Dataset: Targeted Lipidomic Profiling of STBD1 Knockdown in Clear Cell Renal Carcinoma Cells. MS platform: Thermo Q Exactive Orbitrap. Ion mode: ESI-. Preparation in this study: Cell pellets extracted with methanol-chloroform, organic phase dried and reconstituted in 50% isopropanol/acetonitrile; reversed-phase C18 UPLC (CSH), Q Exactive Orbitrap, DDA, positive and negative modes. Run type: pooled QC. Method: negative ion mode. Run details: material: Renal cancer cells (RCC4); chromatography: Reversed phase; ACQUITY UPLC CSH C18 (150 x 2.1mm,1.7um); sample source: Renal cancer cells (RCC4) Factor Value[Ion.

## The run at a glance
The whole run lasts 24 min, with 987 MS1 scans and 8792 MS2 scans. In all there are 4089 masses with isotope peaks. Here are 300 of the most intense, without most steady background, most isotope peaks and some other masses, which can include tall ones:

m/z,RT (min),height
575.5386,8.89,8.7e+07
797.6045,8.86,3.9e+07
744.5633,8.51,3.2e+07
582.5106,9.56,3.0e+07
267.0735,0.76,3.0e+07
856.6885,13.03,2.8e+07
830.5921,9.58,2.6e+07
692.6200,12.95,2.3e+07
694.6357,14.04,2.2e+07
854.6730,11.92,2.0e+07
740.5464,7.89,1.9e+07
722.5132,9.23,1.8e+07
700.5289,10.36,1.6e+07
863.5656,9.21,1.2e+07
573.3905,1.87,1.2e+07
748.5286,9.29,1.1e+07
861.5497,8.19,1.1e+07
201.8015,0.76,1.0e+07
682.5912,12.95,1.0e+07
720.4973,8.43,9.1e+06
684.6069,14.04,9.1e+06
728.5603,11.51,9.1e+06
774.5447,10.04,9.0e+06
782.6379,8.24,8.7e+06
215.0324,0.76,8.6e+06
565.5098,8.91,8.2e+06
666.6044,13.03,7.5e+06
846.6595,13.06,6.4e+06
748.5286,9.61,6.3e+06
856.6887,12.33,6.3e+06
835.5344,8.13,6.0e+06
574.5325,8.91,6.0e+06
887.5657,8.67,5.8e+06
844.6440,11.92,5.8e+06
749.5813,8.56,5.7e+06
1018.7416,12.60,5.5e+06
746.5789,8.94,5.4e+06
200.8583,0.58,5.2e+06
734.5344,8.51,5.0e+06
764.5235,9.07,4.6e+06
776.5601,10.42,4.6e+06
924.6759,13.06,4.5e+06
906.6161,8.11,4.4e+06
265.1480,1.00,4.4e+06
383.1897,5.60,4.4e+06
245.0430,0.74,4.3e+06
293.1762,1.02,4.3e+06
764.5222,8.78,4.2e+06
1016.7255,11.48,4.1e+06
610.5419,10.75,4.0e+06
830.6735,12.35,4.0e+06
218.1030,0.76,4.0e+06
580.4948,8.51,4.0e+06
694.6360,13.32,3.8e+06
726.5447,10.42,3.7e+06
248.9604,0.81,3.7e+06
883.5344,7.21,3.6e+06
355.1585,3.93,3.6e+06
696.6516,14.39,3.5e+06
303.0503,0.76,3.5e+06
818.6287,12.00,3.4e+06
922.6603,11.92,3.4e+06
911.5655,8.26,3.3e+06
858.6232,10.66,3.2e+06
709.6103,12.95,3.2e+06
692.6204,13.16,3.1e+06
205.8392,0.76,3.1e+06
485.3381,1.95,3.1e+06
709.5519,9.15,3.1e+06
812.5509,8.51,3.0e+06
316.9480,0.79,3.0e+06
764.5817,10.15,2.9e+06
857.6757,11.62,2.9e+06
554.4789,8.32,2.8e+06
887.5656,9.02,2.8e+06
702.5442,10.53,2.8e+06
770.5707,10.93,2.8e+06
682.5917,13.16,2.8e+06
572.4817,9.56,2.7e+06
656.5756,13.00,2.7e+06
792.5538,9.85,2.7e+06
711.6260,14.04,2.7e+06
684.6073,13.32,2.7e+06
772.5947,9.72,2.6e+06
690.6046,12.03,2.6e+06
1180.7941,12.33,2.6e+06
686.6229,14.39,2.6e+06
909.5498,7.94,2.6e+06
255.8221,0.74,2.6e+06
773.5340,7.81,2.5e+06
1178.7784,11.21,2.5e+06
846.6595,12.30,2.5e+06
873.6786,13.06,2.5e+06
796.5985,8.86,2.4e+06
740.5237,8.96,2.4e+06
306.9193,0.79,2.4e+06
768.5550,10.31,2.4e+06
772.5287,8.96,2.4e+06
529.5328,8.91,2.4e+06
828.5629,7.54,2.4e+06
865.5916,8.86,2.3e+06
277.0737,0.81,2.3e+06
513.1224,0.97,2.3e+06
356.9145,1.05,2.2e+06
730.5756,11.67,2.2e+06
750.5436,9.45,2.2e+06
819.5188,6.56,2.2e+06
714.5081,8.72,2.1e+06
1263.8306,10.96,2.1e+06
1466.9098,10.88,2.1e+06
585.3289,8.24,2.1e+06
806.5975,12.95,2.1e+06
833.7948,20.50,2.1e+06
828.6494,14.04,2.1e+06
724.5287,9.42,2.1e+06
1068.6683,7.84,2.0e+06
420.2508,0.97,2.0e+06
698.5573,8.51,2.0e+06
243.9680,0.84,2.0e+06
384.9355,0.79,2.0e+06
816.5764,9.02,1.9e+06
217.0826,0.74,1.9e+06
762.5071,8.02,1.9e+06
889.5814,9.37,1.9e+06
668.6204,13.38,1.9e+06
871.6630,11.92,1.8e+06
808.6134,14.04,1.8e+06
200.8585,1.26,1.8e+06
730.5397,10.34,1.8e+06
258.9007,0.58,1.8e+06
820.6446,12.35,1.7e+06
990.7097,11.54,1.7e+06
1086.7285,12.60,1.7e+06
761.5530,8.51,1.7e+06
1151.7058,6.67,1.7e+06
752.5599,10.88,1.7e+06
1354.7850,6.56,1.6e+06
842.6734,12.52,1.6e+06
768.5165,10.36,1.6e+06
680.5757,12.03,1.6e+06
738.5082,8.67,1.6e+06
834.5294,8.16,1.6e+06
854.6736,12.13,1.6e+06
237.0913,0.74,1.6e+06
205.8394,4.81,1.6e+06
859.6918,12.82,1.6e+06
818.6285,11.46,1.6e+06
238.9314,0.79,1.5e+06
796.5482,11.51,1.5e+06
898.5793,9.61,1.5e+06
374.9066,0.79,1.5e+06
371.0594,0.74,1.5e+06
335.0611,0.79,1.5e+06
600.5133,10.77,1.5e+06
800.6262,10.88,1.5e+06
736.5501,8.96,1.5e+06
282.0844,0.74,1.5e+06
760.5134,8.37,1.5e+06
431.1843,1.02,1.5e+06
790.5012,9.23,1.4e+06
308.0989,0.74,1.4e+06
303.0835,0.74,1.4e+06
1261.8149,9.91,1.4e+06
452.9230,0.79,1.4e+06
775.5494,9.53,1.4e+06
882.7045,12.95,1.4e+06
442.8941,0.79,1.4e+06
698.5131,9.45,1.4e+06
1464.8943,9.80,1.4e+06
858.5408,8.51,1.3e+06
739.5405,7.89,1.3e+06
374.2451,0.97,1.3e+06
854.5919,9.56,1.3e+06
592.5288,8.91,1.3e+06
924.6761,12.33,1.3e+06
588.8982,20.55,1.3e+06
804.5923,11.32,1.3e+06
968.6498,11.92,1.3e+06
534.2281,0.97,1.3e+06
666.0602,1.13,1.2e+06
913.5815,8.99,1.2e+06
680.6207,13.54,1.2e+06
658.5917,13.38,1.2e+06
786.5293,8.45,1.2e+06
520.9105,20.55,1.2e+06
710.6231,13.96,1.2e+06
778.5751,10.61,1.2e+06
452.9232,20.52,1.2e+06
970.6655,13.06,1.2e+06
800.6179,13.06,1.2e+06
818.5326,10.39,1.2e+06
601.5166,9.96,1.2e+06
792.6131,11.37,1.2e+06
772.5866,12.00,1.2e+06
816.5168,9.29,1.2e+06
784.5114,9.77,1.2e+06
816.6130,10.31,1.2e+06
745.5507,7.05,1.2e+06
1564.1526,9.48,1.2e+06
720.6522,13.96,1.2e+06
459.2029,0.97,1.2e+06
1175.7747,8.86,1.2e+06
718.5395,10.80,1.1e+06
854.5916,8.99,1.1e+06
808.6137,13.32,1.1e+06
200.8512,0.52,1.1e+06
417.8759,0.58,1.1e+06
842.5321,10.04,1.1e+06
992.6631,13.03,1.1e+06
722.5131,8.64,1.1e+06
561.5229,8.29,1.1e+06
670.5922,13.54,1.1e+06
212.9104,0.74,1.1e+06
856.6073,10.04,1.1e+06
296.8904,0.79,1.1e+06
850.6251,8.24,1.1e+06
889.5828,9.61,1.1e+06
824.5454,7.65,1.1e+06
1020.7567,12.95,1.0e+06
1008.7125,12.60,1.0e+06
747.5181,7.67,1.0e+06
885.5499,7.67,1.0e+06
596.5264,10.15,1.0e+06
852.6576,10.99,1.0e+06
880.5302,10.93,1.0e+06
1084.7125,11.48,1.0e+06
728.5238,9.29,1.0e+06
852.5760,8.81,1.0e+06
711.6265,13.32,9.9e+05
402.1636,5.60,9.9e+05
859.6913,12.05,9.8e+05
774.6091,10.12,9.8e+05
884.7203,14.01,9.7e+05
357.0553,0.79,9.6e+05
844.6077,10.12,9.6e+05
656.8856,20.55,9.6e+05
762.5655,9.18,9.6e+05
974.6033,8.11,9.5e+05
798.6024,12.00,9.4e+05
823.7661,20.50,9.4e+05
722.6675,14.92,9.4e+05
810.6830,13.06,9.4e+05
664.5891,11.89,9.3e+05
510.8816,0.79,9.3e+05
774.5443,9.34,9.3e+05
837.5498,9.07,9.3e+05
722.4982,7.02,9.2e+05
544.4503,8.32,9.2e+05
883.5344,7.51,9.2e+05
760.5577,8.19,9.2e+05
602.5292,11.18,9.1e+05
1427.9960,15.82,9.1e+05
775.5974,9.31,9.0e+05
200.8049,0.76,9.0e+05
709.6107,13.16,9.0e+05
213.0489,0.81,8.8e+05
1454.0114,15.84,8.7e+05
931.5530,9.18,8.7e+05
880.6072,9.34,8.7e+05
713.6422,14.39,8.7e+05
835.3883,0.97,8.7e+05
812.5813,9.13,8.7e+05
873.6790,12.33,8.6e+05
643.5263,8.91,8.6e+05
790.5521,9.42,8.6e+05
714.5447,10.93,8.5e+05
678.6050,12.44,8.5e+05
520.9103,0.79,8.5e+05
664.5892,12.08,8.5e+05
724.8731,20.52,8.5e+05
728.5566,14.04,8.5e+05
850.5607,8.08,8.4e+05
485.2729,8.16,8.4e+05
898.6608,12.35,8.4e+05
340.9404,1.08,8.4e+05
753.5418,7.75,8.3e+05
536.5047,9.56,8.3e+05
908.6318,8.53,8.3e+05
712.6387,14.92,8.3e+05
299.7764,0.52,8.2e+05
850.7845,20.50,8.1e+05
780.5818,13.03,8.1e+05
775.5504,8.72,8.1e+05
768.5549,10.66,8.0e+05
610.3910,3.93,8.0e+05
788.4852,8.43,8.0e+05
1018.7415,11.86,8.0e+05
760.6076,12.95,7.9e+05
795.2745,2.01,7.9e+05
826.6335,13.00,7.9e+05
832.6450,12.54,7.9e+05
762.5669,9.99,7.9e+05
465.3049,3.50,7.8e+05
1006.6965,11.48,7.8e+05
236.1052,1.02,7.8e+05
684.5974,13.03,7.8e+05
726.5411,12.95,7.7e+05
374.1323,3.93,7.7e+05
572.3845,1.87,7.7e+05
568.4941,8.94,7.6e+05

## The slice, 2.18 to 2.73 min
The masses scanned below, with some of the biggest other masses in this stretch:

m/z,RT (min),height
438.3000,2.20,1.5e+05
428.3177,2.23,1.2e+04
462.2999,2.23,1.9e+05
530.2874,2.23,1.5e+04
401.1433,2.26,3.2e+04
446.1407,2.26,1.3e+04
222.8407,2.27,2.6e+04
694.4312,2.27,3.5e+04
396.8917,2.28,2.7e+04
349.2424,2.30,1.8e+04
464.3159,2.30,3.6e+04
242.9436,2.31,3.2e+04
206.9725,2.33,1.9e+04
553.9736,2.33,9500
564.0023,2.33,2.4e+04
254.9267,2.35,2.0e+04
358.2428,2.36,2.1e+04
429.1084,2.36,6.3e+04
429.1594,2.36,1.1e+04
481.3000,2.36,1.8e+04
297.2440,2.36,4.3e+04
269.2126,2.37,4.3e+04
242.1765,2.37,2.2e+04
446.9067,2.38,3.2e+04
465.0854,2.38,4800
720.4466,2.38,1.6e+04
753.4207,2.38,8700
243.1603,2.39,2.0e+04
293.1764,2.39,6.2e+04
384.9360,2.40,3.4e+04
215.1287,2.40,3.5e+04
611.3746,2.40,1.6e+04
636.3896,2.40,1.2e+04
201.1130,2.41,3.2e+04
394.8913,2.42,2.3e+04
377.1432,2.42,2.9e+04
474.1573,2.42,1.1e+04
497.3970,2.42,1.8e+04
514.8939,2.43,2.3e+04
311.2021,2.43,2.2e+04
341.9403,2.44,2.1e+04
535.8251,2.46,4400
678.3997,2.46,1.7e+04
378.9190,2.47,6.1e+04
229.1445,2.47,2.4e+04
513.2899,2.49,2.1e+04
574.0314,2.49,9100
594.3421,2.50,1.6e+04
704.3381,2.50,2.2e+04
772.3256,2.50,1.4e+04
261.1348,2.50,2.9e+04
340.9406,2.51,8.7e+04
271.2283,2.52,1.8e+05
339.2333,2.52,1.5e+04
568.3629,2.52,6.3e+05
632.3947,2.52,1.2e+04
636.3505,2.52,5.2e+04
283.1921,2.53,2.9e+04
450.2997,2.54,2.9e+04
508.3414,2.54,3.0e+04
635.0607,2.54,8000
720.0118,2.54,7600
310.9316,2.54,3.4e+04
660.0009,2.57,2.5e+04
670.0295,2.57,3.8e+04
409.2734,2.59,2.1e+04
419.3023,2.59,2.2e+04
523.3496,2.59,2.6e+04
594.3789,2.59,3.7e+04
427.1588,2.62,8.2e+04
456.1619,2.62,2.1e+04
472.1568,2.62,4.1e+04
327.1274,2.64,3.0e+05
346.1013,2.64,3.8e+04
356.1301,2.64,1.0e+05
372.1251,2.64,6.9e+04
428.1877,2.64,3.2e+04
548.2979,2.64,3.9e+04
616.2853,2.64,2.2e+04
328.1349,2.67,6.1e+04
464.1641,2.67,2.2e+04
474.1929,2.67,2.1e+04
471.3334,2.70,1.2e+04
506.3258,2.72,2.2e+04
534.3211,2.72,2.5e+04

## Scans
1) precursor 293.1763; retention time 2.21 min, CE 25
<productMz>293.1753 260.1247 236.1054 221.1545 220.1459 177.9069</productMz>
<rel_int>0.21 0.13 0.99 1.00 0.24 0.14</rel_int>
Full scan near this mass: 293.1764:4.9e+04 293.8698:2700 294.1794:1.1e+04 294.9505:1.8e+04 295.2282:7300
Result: Composition C17H25O4-; not identified further. Estimated probability 0.97. Likely class: Prenol lipids.
Peak formulas, by exact mass:
220.1459 C14H20O2-•
221.1545 C14H21O2- loss of C3H4O2
236.1054 C13H16O4-•
293.1753 C17H25O4- (precursor)

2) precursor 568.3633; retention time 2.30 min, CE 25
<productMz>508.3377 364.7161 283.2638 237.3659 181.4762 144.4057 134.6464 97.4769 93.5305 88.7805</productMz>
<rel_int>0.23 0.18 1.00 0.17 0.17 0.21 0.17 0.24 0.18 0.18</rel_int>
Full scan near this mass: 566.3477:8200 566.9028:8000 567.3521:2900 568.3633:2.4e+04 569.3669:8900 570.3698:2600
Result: Likely the lipid LPC 18:0 (C26H54NO7P, [M+HCOO]-). Much of the strong signal is not assigned to this ion.

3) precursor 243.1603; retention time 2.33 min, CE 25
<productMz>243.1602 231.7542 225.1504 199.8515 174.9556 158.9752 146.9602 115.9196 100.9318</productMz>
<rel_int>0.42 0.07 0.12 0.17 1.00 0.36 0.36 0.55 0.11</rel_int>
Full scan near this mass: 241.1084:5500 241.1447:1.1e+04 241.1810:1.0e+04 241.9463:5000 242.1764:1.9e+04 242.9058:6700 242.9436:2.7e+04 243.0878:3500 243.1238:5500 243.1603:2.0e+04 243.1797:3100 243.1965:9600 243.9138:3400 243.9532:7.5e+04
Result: Ion formula probably C13H23O4-. Much of the strong signal is not assigned to this ion. The spectrum may be mixed.

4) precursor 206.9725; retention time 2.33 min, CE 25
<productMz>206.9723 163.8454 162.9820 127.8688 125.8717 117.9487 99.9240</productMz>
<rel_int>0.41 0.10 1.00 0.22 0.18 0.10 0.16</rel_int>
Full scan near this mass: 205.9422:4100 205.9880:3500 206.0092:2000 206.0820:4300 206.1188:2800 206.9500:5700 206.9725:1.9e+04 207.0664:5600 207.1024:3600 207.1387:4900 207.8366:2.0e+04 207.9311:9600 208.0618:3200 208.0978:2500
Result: Likely inorganic or metal-containing ion. Estimated probability 0.80. The spectrum may be mixed.

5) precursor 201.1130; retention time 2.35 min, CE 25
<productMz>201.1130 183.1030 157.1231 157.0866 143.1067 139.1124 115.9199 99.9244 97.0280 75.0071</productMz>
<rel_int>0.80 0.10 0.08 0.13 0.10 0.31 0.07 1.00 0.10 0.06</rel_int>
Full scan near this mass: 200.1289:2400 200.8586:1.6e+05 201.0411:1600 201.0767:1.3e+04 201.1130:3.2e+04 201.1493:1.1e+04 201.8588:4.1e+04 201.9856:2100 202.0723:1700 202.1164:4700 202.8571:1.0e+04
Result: Ion formula probably C10H17O4-. This ion alone may not settle the call. The spectrum may be mixed.

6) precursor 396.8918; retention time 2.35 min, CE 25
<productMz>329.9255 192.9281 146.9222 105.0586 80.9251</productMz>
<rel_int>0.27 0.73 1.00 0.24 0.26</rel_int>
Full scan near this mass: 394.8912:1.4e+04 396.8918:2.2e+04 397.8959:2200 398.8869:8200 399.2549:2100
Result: Likely inorganic or metal-containing ion. Estimated probability 0.65.

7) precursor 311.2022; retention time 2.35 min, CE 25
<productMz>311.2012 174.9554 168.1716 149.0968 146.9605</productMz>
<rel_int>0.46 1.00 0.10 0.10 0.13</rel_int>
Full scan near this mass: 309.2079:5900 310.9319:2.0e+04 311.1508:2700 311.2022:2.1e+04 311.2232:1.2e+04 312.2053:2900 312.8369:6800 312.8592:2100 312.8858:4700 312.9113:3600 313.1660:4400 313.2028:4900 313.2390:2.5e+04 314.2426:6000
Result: Ion formula probably C21H27O2-. Much of the strong signal is not assigned to this ion. The spectrum may be mixed.

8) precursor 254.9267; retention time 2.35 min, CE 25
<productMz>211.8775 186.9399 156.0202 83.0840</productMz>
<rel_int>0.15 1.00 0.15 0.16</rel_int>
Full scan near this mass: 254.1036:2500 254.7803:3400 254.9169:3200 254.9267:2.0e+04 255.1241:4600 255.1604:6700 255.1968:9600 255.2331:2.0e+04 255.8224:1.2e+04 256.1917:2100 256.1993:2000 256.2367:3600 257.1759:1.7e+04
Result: Likely inorganic or metal-containing ion. Estimated probability 0.65. The spectrum may be mixed.

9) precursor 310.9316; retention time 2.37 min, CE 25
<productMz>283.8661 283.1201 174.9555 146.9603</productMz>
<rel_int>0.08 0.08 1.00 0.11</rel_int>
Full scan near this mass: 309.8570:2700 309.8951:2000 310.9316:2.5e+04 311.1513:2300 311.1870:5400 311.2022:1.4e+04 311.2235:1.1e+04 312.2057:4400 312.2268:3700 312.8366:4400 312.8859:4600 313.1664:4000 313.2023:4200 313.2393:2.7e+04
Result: Likely inorganic or metal-containing ion. Estimated probability 0.65. The spectrum may be mixed.

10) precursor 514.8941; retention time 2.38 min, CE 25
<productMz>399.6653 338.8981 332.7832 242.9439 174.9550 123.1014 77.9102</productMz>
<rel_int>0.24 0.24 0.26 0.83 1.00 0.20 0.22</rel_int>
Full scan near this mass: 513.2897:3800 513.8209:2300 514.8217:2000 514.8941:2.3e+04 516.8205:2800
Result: Likely inorganic or metal-containing ion. Estimated probability 0.65.

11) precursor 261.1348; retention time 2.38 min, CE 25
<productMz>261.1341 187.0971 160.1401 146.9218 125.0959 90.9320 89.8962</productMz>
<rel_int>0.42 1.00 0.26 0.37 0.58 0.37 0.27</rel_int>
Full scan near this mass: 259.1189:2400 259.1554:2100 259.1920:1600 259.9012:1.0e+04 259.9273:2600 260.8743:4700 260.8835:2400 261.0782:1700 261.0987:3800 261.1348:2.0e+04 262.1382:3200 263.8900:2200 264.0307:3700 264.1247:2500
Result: Ion formula probably C12H21O6-.

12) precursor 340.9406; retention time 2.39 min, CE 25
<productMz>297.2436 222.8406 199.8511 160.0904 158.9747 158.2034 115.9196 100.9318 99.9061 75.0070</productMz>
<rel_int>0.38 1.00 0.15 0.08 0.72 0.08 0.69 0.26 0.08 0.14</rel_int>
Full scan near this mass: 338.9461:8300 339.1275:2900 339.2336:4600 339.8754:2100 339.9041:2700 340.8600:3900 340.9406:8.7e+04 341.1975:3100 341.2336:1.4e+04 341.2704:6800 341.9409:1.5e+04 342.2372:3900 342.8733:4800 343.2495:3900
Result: Likely inorganic or metal-containing ion. Estimated probability 0.80.

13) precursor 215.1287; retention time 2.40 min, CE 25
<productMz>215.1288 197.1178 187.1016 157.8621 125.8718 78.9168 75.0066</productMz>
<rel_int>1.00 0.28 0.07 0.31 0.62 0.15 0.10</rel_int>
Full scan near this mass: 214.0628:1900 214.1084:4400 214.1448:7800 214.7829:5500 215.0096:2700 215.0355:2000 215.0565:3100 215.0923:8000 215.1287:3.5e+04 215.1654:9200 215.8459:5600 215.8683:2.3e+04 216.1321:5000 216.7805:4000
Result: Ion formula probably C11H19O4-. This scan alone may not settle the call.

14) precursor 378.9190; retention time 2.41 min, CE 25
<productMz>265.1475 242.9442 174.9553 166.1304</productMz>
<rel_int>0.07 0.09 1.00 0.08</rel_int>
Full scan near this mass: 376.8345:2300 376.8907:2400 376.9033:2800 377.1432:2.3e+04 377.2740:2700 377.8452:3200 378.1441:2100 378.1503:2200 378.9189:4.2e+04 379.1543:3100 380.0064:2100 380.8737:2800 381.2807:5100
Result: Likely inorganic or metal-containing ion. Estimated probability 0.65.

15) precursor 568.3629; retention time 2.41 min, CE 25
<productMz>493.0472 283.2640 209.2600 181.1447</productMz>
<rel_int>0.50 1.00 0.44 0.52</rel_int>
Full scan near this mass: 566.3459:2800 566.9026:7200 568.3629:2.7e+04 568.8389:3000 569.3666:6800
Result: Ion formula probably C27H55NO9P-. Much of the strong signal is not assigned to this ion.

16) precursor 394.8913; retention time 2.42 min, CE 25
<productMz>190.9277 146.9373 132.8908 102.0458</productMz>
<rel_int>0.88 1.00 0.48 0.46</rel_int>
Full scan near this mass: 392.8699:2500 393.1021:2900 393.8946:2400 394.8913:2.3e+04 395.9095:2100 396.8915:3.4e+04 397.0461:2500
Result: Likely inorganic or metal-containing ion. Estimated probability 0.65.

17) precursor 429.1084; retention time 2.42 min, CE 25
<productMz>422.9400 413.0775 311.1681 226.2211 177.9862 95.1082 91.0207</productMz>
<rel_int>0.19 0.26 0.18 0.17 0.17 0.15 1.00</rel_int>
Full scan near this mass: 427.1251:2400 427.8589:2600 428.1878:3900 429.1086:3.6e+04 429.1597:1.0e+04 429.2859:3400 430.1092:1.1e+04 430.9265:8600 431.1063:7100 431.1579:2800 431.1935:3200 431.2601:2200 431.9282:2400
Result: Tentative formulas, best first: C16H21N4O8S- 0.32. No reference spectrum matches.

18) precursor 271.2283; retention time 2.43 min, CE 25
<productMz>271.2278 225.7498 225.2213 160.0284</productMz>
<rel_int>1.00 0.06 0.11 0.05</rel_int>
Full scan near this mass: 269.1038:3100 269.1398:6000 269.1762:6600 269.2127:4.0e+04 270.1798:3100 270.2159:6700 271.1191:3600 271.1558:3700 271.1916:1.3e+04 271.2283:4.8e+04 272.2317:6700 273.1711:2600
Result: Ion formula probably C16H31O3-.

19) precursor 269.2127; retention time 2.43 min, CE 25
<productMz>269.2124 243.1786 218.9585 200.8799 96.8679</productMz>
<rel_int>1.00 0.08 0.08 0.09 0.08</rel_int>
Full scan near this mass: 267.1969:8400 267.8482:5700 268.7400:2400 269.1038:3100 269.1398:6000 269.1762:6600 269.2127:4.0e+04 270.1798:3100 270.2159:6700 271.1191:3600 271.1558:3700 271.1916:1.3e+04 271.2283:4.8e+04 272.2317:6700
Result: Composition C16H29O3-; not identified further. This scan alone may not settle the call.

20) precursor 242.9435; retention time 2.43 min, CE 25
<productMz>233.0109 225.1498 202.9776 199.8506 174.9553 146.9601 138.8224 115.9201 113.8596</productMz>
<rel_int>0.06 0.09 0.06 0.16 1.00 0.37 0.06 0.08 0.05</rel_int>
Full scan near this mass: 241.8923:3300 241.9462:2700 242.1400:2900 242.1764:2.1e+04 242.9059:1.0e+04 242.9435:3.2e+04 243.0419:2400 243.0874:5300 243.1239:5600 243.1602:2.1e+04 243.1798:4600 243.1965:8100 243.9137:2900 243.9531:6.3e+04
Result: Likely inorganic or metal-containing ion. This scan alone may not settle the call. Estimated probability 0.78. The spectrum may be mixed.

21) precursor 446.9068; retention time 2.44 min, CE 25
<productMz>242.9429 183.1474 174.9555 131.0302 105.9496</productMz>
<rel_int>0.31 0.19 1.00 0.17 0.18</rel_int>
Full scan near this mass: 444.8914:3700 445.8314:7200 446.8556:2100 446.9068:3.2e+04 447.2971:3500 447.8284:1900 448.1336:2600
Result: Likely inorganic or metal-containing ion. Estimated probability 0.65.

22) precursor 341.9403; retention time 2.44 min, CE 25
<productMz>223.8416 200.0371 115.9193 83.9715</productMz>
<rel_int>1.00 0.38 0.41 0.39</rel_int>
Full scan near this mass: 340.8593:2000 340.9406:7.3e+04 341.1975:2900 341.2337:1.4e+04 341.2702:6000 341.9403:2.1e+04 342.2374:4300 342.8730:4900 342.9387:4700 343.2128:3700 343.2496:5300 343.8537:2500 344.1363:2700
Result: Likely inorganic or metal-containing ion. Estimated probability 0.65.

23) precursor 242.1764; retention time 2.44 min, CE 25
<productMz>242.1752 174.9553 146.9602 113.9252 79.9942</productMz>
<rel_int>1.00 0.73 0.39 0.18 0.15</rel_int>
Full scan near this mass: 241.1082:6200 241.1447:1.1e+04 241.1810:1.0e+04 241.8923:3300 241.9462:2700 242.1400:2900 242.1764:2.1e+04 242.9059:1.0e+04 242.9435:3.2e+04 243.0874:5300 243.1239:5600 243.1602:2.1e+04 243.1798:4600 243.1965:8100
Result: Likely inorganic or metal-containing ion. This scan alone may not settle the call. Estimated probability 0.78.

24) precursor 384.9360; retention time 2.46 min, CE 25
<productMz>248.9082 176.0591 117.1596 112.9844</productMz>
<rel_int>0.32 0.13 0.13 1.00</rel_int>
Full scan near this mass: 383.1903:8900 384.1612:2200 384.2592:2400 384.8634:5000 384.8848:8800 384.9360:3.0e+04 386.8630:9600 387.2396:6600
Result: Likely inorganic or metal-containing ion. Estimated probability 0.65.

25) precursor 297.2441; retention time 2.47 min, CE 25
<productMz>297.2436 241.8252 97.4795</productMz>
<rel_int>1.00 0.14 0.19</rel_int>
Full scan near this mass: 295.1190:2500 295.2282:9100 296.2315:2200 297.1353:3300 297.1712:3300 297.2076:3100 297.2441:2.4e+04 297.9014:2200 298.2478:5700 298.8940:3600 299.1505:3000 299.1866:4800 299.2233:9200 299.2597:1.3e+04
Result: Composition C18H33O3-; not identified further. This scan alone may not settle the call.

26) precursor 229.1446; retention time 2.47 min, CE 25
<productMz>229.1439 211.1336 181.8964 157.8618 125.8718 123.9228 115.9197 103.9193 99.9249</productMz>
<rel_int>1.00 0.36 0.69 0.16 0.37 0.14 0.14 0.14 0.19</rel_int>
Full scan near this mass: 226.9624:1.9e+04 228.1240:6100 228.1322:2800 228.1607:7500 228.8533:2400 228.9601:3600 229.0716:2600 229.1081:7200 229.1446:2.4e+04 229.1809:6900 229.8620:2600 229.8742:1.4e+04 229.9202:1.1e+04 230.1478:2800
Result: Composition C12H21O4-; not identified further. Much of the strong signal is not assigned to this ion.

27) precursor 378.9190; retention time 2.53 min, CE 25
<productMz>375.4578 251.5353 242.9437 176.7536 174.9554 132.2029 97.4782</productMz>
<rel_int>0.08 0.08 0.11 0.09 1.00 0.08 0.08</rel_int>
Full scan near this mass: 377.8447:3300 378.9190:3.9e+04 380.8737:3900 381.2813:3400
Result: Likely inorganic or metal-containing ion. This scan alone may not settle the call. Estimated probability 0.78.

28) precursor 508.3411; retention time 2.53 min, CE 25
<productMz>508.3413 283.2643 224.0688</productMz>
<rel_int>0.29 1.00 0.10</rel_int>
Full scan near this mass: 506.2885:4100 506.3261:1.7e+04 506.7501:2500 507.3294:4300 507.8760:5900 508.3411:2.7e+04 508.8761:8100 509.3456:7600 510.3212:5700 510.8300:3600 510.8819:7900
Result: Composition C25H51NO7P-; not identified further. Estimated probability 1.00.
Peak formulas, by exact mass:
224.0688 C7H15NO5P-
283.2643 C18H35O2-
508.3413 C25H51NO7P- (precursor)

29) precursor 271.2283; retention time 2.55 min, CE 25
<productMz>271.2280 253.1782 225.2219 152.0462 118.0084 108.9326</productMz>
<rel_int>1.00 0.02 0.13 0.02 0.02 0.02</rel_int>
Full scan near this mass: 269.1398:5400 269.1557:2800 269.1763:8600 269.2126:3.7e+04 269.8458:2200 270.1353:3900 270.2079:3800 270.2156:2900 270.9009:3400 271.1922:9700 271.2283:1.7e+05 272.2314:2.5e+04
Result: Composition C16H31O3-; not identified further. Estimated probability 0.93.
Peak formulas, by exact mass:
225.2219 C15H29O- loss of CH2O2
271.2280 C16H31O3- (precursor)

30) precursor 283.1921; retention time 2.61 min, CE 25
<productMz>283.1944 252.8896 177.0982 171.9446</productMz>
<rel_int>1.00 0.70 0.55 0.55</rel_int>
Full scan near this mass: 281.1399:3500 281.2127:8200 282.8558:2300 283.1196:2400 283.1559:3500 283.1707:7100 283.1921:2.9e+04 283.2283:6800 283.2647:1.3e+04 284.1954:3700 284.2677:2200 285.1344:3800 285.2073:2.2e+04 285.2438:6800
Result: Ion formula probably C16H27O4-. This scan alone may not settle the call. The spectrum may be mixed.

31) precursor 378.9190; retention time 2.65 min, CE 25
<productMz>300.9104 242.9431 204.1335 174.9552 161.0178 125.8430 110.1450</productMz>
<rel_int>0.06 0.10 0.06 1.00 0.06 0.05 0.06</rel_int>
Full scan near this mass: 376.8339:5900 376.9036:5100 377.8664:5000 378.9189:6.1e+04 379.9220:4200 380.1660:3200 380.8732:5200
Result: Likely inorganic or metal-containing ion. Estimated probability 0.65.

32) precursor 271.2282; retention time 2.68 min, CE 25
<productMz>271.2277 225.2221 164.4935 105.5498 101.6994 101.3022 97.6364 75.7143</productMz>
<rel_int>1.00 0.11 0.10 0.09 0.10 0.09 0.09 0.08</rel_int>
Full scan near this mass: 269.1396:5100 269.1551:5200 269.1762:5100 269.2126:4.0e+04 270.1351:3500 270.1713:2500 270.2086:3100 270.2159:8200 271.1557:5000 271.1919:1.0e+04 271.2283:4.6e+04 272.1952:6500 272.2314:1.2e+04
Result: Ion formula probably C16H31O3-. This scan alone may not settle the call.

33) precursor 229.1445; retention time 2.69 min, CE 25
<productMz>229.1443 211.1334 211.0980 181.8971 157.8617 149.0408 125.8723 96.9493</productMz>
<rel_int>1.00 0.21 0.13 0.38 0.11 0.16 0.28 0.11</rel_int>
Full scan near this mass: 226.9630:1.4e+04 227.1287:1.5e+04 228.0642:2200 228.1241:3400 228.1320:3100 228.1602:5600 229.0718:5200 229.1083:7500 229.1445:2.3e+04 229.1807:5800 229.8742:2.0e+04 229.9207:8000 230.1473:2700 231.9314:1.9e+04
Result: Composition C12H21O4-; not identified further.

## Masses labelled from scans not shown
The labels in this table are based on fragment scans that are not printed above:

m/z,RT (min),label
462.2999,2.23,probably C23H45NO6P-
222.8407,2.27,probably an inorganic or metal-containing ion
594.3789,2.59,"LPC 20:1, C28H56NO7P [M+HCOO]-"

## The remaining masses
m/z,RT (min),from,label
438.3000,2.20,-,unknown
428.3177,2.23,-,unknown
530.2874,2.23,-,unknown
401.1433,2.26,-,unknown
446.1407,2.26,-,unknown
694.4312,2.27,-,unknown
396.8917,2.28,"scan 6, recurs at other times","probably an inorganic or metal-containing ion (perhaps background, or a peak's tail)"
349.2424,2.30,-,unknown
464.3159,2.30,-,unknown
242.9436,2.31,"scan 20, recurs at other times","probably an inorganic or metal-containing ion (perhaps background, or a peak's tail)"
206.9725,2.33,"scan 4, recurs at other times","probably an inorganic or metal-containing ion (perhaps background, or a peak's tail)"
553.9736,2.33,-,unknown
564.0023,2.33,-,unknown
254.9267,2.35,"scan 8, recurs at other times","probably an inorganic or metal-containing ion (perhaps background, or a peak's tail)"
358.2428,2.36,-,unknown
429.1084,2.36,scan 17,unknown
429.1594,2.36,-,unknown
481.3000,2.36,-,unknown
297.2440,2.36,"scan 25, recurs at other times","probably C18H33O3- (perhaps background, or a peak's tail)"
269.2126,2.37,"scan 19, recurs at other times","probably C16H29O3- (perhaps background, or a peak's tail)"
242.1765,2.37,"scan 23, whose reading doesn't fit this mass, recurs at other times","unknown (perhaps background, or a peak's tail)"
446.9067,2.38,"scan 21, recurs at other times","probably an inorganic or metal-containing ion (perhaps background, or a peak's tail)"
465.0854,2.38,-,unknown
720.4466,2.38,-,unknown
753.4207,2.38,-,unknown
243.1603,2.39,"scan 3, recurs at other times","tentatively C13H23O4- (the spectrum may be mixed) (perhaps background, or a peak's tail)"
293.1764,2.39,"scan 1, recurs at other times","C17H25O4- (perhaps background, or a peak's tail)"
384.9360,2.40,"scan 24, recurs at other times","probably an inorganic or metal-containing ion (perhaps background, or a peak's tail)"
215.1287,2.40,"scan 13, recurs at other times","tentatively C11H19O4- (perhaps background, or a peak's tail)"
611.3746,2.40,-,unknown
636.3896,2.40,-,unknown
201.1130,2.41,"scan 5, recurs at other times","tentatively C10H17O4- (the spectrum may be mixed) (perhaps background, or a peak's tail)"
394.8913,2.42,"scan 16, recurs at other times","probably an inorganic or metal-containing ion (perhaps background, or a peak's tail)"
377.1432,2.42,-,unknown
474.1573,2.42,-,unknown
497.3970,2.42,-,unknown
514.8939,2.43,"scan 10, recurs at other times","probably an inorganic or metal-containing ion (perhaps background, or a peak's tail)"
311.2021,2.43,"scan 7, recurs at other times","tentatively C21H27O2- (the spectrum may be mixed) (perhaps background, or a peak's tail)"
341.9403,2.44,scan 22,probably an inorganic or metal-containing ion
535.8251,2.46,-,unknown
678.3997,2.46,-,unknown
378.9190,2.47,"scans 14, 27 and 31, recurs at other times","probably an inorganic or metal-containing ion (perhaps background, or a peak's tail)"
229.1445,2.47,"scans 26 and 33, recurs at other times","probably C12H21O4- (the spectrum may be mixed) (perhaps background, or a peak's tail)"
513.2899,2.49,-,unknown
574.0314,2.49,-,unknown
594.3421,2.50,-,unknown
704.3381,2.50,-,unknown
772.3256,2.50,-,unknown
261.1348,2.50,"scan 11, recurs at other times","tentatively C12H21O6- (perhaps background, or a peak's tail)"
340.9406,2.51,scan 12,probably an inorganic or metal-containing ion
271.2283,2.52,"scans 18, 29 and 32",tentatively C16H31O3-
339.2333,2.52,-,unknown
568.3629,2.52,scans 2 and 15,"likely LPC 18:0, C26H54NO7P [M+HCOO]- (the spectrum may be mixed)"
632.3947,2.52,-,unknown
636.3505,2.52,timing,probably [M+HCOO+HCOONa]- of the molecule that gives 568.3629 (likely LPC 18:0)
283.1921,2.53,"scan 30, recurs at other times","tentatively C16H27O4- (the spectrum may be mixed) (perhaps background, or a peak's tail)"
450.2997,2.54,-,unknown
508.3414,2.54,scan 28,C25H51NO7P-
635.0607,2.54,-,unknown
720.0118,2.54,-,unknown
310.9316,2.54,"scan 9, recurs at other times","probably an inorganic or metal-containing ion (perhaps background, or a peak's tail)"
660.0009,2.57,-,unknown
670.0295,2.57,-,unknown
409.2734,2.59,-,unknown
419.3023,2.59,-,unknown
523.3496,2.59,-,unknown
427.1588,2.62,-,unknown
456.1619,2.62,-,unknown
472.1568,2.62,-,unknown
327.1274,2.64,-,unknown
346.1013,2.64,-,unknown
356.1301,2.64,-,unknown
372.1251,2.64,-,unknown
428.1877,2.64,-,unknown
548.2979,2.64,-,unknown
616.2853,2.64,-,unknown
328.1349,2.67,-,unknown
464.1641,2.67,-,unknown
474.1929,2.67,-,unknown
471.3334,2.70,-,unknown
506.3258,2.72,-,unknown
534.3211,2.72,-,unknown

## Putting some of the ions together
- At 2.52 min, 2 masses probably come from one molecule, likely LPC 18:0 (C26H54NO7P): 568.3629 [M+HCOO]- and 636.3505 [M+HCOO+HCOONa]-.